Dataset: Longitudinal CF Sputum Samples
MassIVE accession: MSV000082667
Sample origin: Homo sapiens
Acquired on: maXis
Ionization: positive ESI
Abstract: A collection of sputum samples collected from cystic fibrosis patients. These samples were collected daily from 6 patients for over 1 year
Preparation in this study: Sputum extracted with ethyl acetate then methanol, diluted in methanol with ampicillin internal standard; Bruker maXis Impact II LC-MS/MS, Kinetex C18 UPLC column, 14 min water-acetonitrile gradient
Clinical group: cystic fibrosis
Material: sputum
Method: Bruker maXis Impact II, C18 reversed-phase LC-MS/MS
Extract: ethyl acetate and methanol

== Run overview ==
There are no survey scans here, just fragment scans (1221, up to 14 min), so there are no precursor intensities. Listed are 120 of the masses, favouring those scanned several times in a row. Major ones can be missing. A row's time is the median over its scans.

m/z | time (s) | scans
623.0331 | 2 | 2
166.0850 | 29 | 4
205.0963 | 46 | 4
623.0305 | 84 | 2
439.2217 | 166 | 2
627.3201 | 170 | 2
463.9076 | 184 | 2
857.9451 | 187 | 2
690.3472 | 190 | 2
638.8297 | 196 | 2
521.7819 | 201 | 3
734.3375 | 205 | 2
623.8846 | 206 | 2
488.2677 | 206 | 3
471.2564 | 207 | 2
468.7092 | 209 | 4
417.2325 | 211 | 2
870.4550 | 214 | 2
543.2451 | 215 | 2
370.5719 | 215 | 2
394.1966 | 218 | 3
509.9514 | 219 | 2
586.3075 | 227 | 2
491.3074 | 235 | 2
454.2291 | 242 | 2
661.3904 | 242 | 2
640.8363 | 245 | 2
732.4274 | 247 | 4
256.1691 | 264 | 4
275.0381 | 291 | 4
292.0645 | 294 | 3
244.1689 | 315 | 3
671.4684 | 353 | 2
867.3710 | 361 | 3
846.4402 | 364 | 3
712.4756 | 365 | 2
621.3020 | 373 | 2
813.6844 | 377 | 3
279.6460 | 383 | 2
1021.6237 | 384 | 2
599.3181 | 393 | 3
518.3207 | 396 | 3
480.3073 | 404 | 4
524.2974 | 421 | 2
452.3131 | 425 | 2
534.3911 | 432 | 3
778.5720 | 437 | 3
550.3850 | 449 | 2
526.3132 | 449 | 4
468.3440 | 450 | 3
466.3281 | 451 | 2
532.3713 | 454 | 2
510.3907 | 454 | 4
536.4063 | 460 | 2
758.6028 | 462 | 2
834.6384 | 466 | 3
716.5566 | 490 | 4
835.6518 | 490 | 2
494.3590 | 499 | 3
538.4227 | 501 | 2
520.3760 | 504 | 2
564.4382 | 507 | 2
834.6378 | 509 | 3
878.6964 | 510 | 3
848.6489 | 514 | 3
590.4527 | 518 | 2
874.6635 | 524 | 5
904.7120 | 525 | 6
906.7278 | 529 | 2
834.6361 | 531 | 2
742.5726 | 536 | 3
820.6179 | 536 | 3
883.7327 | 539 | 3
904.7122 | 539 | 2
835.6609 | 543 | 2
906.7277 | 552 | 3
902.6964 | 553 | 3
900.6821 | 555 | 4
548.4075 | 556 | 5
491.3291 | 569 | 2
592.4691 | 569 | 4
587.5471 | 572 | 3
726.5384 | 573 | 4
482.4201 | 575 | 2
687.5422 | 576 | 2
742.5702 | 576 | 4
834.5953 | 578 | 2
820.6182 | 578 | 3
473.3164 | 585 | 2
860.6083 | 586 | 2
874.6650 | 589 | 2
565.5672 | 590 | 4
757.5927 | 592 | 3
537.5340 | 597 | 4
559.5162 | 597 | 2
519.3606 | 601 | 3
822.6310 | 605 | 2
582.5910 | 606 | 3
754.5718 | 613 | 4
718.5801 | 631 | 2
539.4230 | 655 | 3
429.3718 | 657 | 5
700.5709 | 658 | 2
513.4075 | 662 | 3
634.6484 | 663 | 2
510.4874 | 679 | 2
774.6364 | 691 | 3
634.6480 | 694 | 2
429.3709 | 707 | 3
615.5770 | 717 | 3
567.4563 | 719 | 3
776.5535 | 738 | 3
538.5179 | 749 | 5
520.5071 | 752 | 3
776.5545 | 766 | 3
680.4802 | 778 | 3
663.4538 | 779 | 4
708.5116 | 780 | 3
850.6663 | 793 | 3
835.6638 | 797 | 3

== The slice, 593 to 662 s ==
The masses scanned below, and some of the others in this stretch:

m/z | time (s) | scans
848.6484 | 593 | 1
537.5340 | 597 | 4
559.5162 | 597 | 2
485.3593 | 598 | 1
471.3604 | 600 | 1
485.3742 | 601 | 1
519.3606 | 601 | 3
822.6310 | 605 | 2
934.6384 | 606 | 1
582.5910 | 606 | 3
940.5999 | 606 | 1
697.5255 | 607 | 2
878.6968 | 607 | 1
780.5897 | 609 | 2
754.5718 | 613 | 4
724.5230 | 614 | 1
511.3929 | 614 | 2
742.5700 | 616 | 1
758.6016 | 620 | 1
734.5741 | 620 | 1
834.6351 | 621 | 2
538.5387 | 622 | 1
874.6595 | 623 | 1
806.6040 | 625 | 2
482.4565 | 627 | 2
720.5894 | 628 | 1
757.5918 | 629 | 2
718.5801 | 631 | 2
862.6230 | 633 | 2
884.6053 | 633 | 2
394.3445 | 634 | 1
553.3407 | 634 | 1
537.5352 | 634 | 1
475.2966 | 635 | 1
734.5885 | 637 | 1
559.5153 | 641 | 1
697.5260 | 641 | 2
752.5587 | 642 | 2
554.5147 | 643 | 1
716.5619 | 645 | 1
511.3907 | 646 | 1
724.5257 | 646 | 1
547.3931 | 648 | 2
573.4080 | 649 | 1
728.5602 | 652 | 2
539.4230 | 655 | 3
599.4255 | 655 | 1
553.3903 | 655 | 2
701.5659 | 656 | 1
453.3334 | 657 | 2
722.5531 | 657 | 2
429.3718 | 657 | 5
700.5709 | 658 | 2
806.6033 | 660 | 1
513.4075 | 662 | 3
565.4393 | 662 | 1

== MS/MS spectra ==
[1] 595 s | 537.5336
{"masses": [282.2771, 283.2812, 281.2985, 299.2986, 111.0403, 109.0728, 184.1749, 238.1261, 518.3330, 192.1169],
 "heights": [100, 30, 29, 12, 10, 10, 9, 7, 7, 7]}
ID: Tentatively N-[2-(hexadecanoylamino)ethyl]hexadecanamide, CCCCCCCCCCCCCCCC(=O)NCCNC(=O)CCCCCCCCCCCCCCC or a related isomer (C34H68N2O2, [M+H]+). A better scan would help confirm this.
Fragment ions: m/z 282.2771 C18H36NO+

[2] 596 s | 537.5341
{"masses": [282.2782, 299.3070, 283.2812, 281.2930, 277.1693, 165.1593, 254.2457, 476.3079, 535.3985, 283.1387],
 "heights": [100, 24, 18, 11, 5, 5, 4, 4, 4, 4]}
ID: Tentatively N-[2-(hexadecanoylamino)ethyl]hexadecanamide, CCCCCCCCCCCCCCCC(=O)NCCNC(=O)CCCCCCCCCCCCCCC or a related isomer (C34H68N2O2, [M+H]+). Likely class: Fatty Acyls. A better scan would help confirm this.
Fragment ions: m/z 254.2457 C16H32NO+; m/z 281.2930 C18H37N2+; m/z 282.2782 C18H36NO+

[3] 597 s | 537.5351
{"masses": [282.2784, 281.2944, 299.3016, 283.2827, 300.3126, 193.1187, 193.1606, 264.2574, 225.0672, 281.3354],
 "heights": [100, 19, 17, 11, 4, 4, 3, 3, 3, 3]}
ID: Tentatively N-[2-(hexadecanoylamino)ethyl]hexadecanamide, CCCCCCCCCCCCCCCC(=O)NCCNC(=O)CCCCCCCCCCCCCCC or a related isomer (C34H68N2O2, [M+H]+). Likely class: Fatty Acyls. A better scan would help confirm this.
Fragment ions: m/z 281.2944 C18H37N2+; m/z 282.2784 C18H36NO+

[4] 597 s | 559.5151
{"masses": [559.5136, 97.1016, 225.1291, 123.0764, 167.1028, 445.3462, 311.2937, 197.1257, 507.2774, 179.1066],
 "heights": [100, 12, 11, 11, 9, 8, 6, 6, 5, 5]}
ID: Elutes with scan 1, and the two masses fit one molecule, C34H68N2O2, as [M+H]+ there and [M+Na]+ here. The ion is then C34H68N2NaO2+.

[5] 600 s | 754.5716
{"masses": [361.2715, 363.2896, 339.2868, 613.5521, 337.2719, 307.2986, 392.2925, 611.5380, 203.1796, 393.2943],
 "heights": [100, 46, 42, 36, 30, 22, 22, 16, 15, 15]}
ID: Ion formula C43H81NO7P+; adduct and structure open. Likely class: Glycerophospholipids. A better scan would help confirm this.
Fragment ions: m/z 307.2986 C21H39O+; m/z 337.2719 C21H37O3+; m/z 339.2868 C21H39O3+; m/z 361.2715 C23H37O3+; m/z 363.2896 C26H37N+•; m/z 392.2925 C27H38NO+; m/z 611.5380 C41H71O3+; m/z 613.5521 C41H73O3+

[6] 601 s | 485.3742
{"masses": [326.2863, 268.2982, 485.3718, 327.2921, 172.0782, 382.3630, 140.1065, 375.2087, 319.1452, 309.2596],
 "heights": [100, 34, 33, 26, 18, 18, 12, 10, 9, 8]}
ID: Likely formula C27H52N2O3S ([M+H]+, ion C27H53N2O3S+). Likely class: Carboxylic acids and derivatives.
Fragment ions: m/z 140.1065 C8H14NO+; m/z 172.0782 C8H14NOS+; m/z 268.2982 C18H38N+; m/z 309.2596 C20H37S+; m/z 326.2863 C20H40NS+; m/z 382.3630 C24H48NO2+; m/z 485.3718 precursor

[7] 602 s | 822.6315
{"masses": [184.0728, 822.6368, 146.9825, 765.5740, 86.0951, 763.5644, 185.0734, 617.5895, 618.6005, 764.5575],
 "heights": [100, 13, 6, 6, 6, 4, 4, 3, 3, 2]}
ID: Likely formula C48H88NO7P ([M+H]+, ion C48H89NO7P+).
Fragment ions: m/z 86.0951 C5H12N+; m/z 146.9825 C4H4O4P+; m/z 765.5740 C45H82O7P+ (loss of C3H7N); m/z 822.6368 precursor

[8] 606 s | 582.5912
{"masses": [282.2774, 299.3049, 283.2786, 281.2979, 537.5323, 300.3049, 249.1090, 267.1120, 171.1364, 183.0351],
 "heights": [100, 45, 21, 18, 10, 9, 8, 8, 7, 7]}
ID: Ion formula probably C36H76N3O2+. This ion alone may not settle the call.
Fragment ions: m/z 171.1364 C10H19O2+; m/z 282.2774 C18H36NO+; m/z 299.3049 C18H39N2O+; m/z 537.5323 C34H69N2O2+ (loss of C2H7N)

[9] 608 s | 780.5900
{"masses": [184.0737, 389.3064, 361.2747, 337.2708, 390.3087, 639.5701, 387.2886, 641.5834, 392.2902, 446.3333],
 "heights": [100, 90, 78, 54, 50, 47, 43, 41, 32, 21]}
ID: Ion formula probably C45H83NO7P+. Likely class: Glycerophospholipids.
Fragment ions: m/z 337.2708 C21H37O3+; m/z 361.2747 C26H35N+•; m/z 389.3064 C28H39N+•; m/z 390.3087 C21H45NO3P+; m/z 446.3333 C28H46O4+•; m/z 639.5701 C43H75O3+; m/z 641.5834 C43H77O3+

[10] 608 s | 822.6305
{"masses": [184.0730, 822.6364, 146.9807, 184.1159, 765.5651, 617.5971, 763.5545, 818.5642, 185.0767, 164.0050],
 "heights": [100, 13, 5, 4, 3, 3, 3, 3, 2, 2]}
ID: Ion formula probably C48H89NO7P+. A better scan would help confirm this.

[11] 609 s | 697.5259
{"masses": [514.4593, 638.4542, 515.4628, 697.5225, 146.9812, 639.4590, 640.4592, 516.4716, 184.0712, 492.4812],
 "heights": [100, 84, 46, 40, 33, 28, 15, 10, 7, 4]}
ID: A weak lead: SM 32:1;O2, C37H75N2O6P, [M+Na]+. A better scan would help confirm this.
Fragment ions: m/z 146.9812 C2H5NaO4P+; m/z 514.4593 C34H60NO2+; m/z 697.5225 precursor

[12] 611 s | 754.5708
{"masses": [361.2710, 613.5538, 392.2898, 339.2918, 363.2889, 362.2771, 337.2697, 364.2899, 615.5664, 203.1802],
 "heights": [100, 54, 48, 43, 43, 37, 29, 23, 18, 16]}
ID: Ion formula C43H81NO7P+; adduct and structure open. Likely class: Glycerophospholipids.
Fragment ions: m/z 337.2697 C21H37O3+; m/z 361.2710 C23H37O3+; m/z 613.5538 C41H73O3+; m/z 615.5664 C41H75O3+

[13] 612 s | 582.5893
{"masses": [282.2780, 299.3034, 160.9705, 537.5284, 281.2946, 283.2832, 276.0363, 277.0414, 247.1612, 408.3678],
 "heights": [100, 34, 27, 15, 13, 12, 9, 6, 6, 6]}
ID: Ion formula probably C36H76N3O2+. This ion alone may not settle the call.
Fragment ions: m/z 281.2946 C18H37N2+; m/z 282.2780 C18H36NO+; m/z 299.3034 C18H39N2O+; m/z 537.5284 C34H69N2O2+ (loss of C2H7N)

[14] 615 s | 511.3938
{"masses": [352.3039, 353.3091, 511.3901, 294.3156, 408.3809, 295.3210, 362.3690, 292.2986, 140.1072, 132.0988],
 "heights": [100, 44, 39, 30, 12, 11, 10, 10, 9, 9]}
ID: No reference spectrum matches. No formula scored well.

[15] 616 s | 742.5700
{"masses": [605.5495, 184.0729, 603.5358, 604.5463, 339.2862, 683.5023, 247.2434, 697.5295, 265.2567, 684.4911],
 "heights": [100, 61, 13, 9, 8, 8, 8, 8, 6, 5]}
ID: Level 3: PC O-34:3 | C42H80NO7P | [M+H]+. Sum composition; the individual chains are not resolved.
Fragment ions: m/z 339.2862 C21H39O3+; m/z 605.5495 C39H73O4+; m/z 684.4911 C38H71NO7P+ (loss of C4H10)

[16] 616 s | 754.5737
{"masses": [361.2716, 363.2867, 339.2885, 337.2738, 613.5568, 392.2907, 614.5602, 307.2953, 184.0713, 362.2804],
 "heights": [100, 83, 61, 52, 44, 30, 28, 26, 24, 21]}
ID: Ion formula C43H81NO7P+; adduct and structure open. Likely class: Glycerophospholipids. A better scan would help confirm this.
Fragment ions: m/z 337.2738 C24H35N+•; m/z 339.2885 C21H39O3+; m/z 361.2716 C23H37O3+; m/z 363.2867 C23H39O3+; m/z 614.5602 C37H77NO3P+

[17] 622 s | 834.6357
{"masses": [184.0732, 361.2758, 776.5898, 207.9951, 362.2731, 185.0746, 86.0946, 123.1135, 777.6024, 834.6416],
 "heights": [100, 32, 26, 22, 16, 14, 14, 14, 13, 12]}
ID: Ion formula probably C49H89NO7P+.

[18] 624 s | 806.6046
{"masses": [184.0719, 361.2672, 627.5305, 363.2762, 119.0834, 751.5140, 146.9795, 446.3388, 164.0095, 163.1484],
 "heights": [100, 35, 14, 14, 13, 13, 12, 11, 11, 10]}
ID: Ion formula probably C47H85NO7P+. Likely class: Glycerophospholipids.
Fragment ions: m/z 164.0095 C4H7NO4P+; m/z 363.2762 C22H37NO3+•; m/z 446.3388 C24H49NO4P+; m/z 627.5305 C41H71O4+

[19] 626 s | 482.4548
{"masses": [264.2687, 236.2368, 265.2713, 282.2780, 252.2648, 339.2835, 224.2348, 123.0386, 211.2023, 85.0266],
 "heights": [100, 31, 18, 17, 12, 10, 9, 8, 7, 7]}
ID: Fragments are those of a ceramide. Mass fits Cer 30:1;O2, C30H59NO3, as [M+H]+. Only the total of carbons and double bonds is known.
Fragment ions: m/z 224.2348 C15H30N+; m/z 236.2368 C16H30N+; m/z 282.2780 C18H36NO+

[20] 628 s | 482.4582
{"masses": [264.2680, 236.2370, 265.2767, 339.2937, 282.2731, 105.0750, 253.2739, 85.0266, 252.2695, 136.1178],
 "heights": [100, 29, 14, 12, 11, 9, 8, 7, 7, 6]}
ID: Ion formula probably C30H60NO3+. A better scan would help confirm this.
Fragment ions: m/z 236.2370 C16H30N+; m/z 264.2680 C18H34N+

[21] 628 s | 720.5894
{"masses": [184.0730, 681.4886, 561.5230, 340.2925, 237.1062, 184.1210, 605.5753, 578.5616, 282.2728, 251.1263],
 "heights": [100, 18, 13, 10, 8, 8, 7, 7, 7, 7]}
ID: [M+H]+ of PC O-32:0, C40H82NO7P (rule-based lipid annotation).
Fragment ions: m/z 251.1263 C14H19O4+; m/z 561.5230 C37H69O3+

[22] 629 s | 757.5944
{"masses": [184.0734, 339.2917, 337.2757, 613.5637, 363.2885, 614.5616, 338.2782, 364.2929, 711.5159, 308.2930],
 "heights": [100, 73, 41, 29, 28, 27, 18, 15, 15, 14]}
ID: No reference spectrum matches. No formula scored well.

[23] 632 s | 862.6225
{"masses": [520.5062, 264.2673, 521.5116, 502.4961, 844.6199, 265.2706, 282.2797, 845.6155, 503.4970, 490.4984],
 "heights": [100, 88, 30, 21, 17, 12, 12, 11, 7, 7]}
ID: Lipid Hex2Cer 18:1;O2/16:0 (C46H87NO13, [M+H]+), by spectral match. Double-bond positions are not determined. Class: dihexosylceramide.
Fragment ions: m/z 264.2673 C18H34N+; m/z 502.4961 C34H64NO+; m/z 520.5062 C34H66NO2+; m/z 845.6155 C46H87NO12+•

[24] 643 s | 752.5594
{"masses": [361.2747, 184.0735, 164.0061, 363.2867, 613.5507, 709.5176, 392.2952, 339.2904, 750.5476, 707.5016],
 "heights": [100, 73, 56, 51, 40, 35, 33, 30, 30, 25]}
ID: Ion formula probably C43H79NO7P+. Likely class: Glycerophospholipids.
Fragment ions: m/z 339.2904 C24H37N+•; m/z 361.2747 C26H35N+•; m/z 363.2867 C23H39O3+; m/z 613.5507 C41H73O3+

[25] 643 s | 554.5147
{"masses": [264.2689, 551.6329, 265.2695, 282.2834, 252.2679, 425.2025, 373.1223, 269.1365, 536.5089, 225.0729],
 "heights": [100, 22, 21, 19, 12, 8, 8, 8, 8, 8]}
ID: Ion formula probably C34H68NO4+.

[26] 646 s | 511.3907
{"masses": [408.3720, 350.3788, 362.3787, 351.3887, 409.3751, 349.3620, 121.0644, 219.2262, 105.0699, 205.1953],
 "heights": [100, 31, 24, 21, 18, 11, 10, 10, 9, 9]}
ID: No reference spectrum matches. No formula scored well. Low-mass fragments fit 121.0644 C8H9O+, 105.0699 C8H9+.

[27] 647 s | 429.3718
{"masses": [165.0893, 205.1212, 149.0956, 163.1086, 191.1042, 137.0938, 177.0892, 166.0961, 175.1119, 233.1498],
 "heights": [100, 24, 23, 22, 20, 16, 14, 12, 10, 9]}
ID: Ion formula C29H49O2+; adduct and structure open. A better scan would help confirm this.
Fragment ions: m/z 149.0956 C10H13O+; m/z 165.0893 C10H13O2+; m/z 177.0892 C11H13O2+; m/z 191.1042 C12H15O2+; m/z 205.1212 C13H17O2+

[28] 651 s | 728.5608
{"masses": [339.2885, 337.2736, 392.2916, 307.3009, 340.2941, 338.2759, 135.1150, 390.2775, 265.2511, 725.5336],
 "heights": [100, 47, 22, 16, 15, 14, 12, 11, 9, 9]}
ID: Ion formula probably C41H79NO7P+. Likely class: Glycerophospholipids.
Fragment ions: m/z 135.1150 C10H15+; m/z 265.2511 C18H33O+; m/z 339.2885 C21H39O3+; m/z 390.2775 C27H36NO+

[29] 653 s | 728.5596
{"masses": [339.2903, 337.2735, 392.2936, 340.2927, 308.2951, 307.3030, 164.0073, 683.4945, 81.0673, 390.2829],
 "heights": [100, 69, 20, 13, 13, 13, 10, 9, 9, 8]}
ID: Ion formula C41H79NO7P+; adduct and structure open. Likely class: Glycerophospholipids.
Fragment ions: m/z 339.2903 C24H37N+•; m/z 392.2936 C27H38NO+; m/z 683.4945 C39H72O7P+ (loss of C2H7N)

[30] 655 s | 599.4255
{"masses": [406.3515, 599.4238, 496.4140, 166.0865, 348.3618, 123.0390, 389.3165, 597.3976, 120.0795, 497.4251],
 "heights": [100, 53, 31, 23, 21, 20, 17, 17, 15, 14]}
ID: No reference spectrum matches. No formula scored well. Low-mass fragments fit 120.0795 C8H10N+. Commonly read as 120.0795 (phenylalanine immonium), though other structures fit.

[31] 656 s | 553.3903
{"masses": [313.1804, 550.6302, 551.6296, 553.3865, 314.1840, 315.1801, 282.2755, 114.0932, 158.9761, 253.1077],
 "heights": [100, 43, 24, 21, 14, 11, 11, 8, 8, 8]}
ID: Ion formula probably C30H58NaO5S+. A better scan would help confirm this.

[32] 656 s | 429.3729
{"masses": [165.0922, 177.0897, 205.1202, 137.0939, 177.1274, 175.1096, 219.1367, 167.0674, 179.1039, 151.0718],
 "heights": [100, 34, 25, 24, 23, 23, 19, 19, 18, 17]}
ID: Ion formula probably C29H49O2+.

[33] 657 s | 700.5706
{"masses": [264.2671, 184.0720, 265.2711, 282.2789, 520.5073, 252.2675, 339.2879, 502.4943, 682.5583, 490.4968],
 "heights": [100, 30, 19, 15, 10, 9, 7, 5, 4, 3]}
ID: [M+H]+ of HexCer 18:1;O2/16:0, C40H77NO8 (rule-based lipid annotation).
Fragment ions: m/z 252.2675 C17H34N+; m/z 264.2671 C18H34N+; m/z 339.2879 C21H39O3+; m/z 502.4943 C34H64NO+; m/z 520.5073 C34H66NO2+

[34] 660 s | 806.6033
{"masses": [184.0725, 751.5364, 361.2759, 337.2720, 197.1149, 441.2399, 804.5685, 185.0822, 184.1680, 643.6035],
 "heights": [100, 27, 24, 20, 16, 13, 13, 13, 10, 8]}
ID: Ion formula probably C47H85NO7P+. Likely class: Glycerophospholipids.
Fragment ions: m/z 184.1680 C11H22NO+; m/z 185.0822 C12H11NO+•; m/z 197.1149 C11H17O3+; m/z 337.2720 C21H37O3+; m/z 361.2759 C26H35N+•

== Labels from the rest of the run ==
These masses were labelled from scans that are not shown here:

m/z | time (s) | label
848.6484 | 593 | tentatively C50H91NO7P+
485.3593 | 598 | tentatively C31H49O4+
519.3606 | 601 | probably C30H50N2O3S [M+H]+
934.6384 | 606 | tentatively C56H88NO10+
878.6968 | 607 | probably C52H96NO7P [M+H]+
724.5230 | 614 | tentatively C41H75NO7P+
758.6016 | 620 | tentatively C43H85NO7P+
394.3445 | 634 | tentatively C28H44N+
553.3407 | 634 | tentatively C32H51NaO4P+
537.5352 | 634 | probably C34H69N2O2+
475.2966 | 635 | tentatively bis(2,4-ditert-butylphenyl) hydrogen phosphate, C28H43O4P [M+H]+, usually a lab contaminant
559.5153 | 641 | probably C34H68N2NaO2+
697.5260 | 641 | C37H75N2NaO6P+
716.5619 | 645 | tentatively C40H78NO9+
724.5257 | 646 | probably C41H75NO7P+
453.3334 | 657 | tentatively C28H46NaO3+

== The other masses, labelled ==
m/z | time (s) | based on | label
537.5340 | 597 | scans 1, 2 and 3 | tentatively N-[2-(hexadecanoylamino)ethyl]hexadecanamide or an isomer, C34H68N2O2 [M+H]+, usually a lab contaminant
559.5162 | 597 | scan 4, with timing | probably [M+Na]+ of the molecule that gives 537.5340 (tentatively N-[2-(hexadecanoylamino)ethyl]hexadecanamide or an isomer), usually a lab contaminant
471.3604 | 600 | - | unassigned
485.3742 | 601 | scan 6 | probably C27H52N2O3S [M+H]+
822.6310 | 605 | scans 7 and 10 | probably C48H88NO7P [M+H]+
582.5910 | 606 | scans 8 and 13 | tentatively C36H76N3O2+
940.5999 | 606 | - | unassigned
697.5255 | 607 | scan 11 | tentatively SM 32:1;O2, C37H75N2O6P [M+Na]+
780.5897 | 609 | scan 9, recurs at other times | tentatively C45H83NO7P+ (perhaps background, or a peak's tail)
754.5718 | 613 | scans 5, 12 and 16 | probably C43H81NO7P+
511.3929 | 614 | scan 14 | unassigned
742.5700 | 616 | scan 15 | PC O-34:3, C42H80NO7P [M+H]+
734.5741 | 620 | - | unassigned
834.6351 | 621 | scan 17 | tentatively C49H89NO7P+
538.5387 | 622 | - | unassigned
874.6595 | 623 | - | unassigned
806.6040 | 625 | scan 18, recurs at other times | tentatively C47H85NO7P+ (perhaps background, or a peak's tail)
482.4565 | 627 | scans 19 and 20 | Cer 30:1;O2, C30H59NO3 [M+H]+
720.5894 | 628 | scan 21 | PC O-32:0, C40H82NO7P [M+H]+
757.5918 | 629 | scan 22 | unassigned
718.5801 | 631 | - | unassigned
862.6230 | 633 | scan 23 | putatively Hex2Cer 18:1;O2/16:0, C46H87NO13 [M+H]+
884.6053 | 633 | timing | probably [M+Na]+ of the molecule that gives 862.6230 (putatively Hex2Cer 18:1;O2/16:0)
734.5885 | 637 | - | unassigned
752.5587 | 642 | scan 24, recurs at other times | tentatively C43H79NO7P+ (perhaps background, or a peak's tail)
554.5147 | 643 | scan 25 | tentatively C34H68NO4+
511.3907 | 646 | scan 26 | unassigned
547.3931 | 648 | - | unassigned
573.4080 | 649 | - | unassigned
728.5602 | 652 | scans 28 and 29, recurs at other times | tentatively C41H79NO7P+ (perhaps background, or a peak's tail)
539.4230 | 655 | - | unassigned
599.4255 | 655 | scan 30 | unassigned
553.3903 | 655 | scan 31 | tentatively C30H58NaO5S+
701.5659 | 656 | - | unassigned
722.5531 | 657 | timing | probably [M+Na]+ of the molecule that gives 700.5709 (HexCer 18:1;O2/16:0)
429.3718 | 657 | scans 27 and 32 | probably C29H49O2+
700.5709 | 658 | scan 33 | HexCer 18:1;O2/16:0, C40H77NO8 [M+H]+
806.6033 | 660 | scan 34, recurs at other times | tentatively C47H85NO7P+ (perhaps background, or a peak's tail)
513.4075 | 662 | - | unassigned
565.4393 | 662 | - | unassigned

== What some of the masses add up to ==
- At 597 s, 2 masses probably come from one molecule, tentatively N-[2-(hexadecanoylamino)ethyl]hexadecanamide or an isomer (C34H68N2O2), usually a lab contaminant: 537.5340 [M+H]+ and 559.5162 [M+Na]+.
- At 633 s, 2 masses probably come from one molecule, putatively Hex2Cer 18:1;O2/16:0 (C46H87NO13): 862.6230 [M+H]+ and 884.6053 [M+Na]+.
- At 658 s, 2 masses probably come from one molecule, HexCer 18:1;O2/16:0 (C40H77NO8): 700.5709 [M+H]+ and 722.5531 [M+Na]+.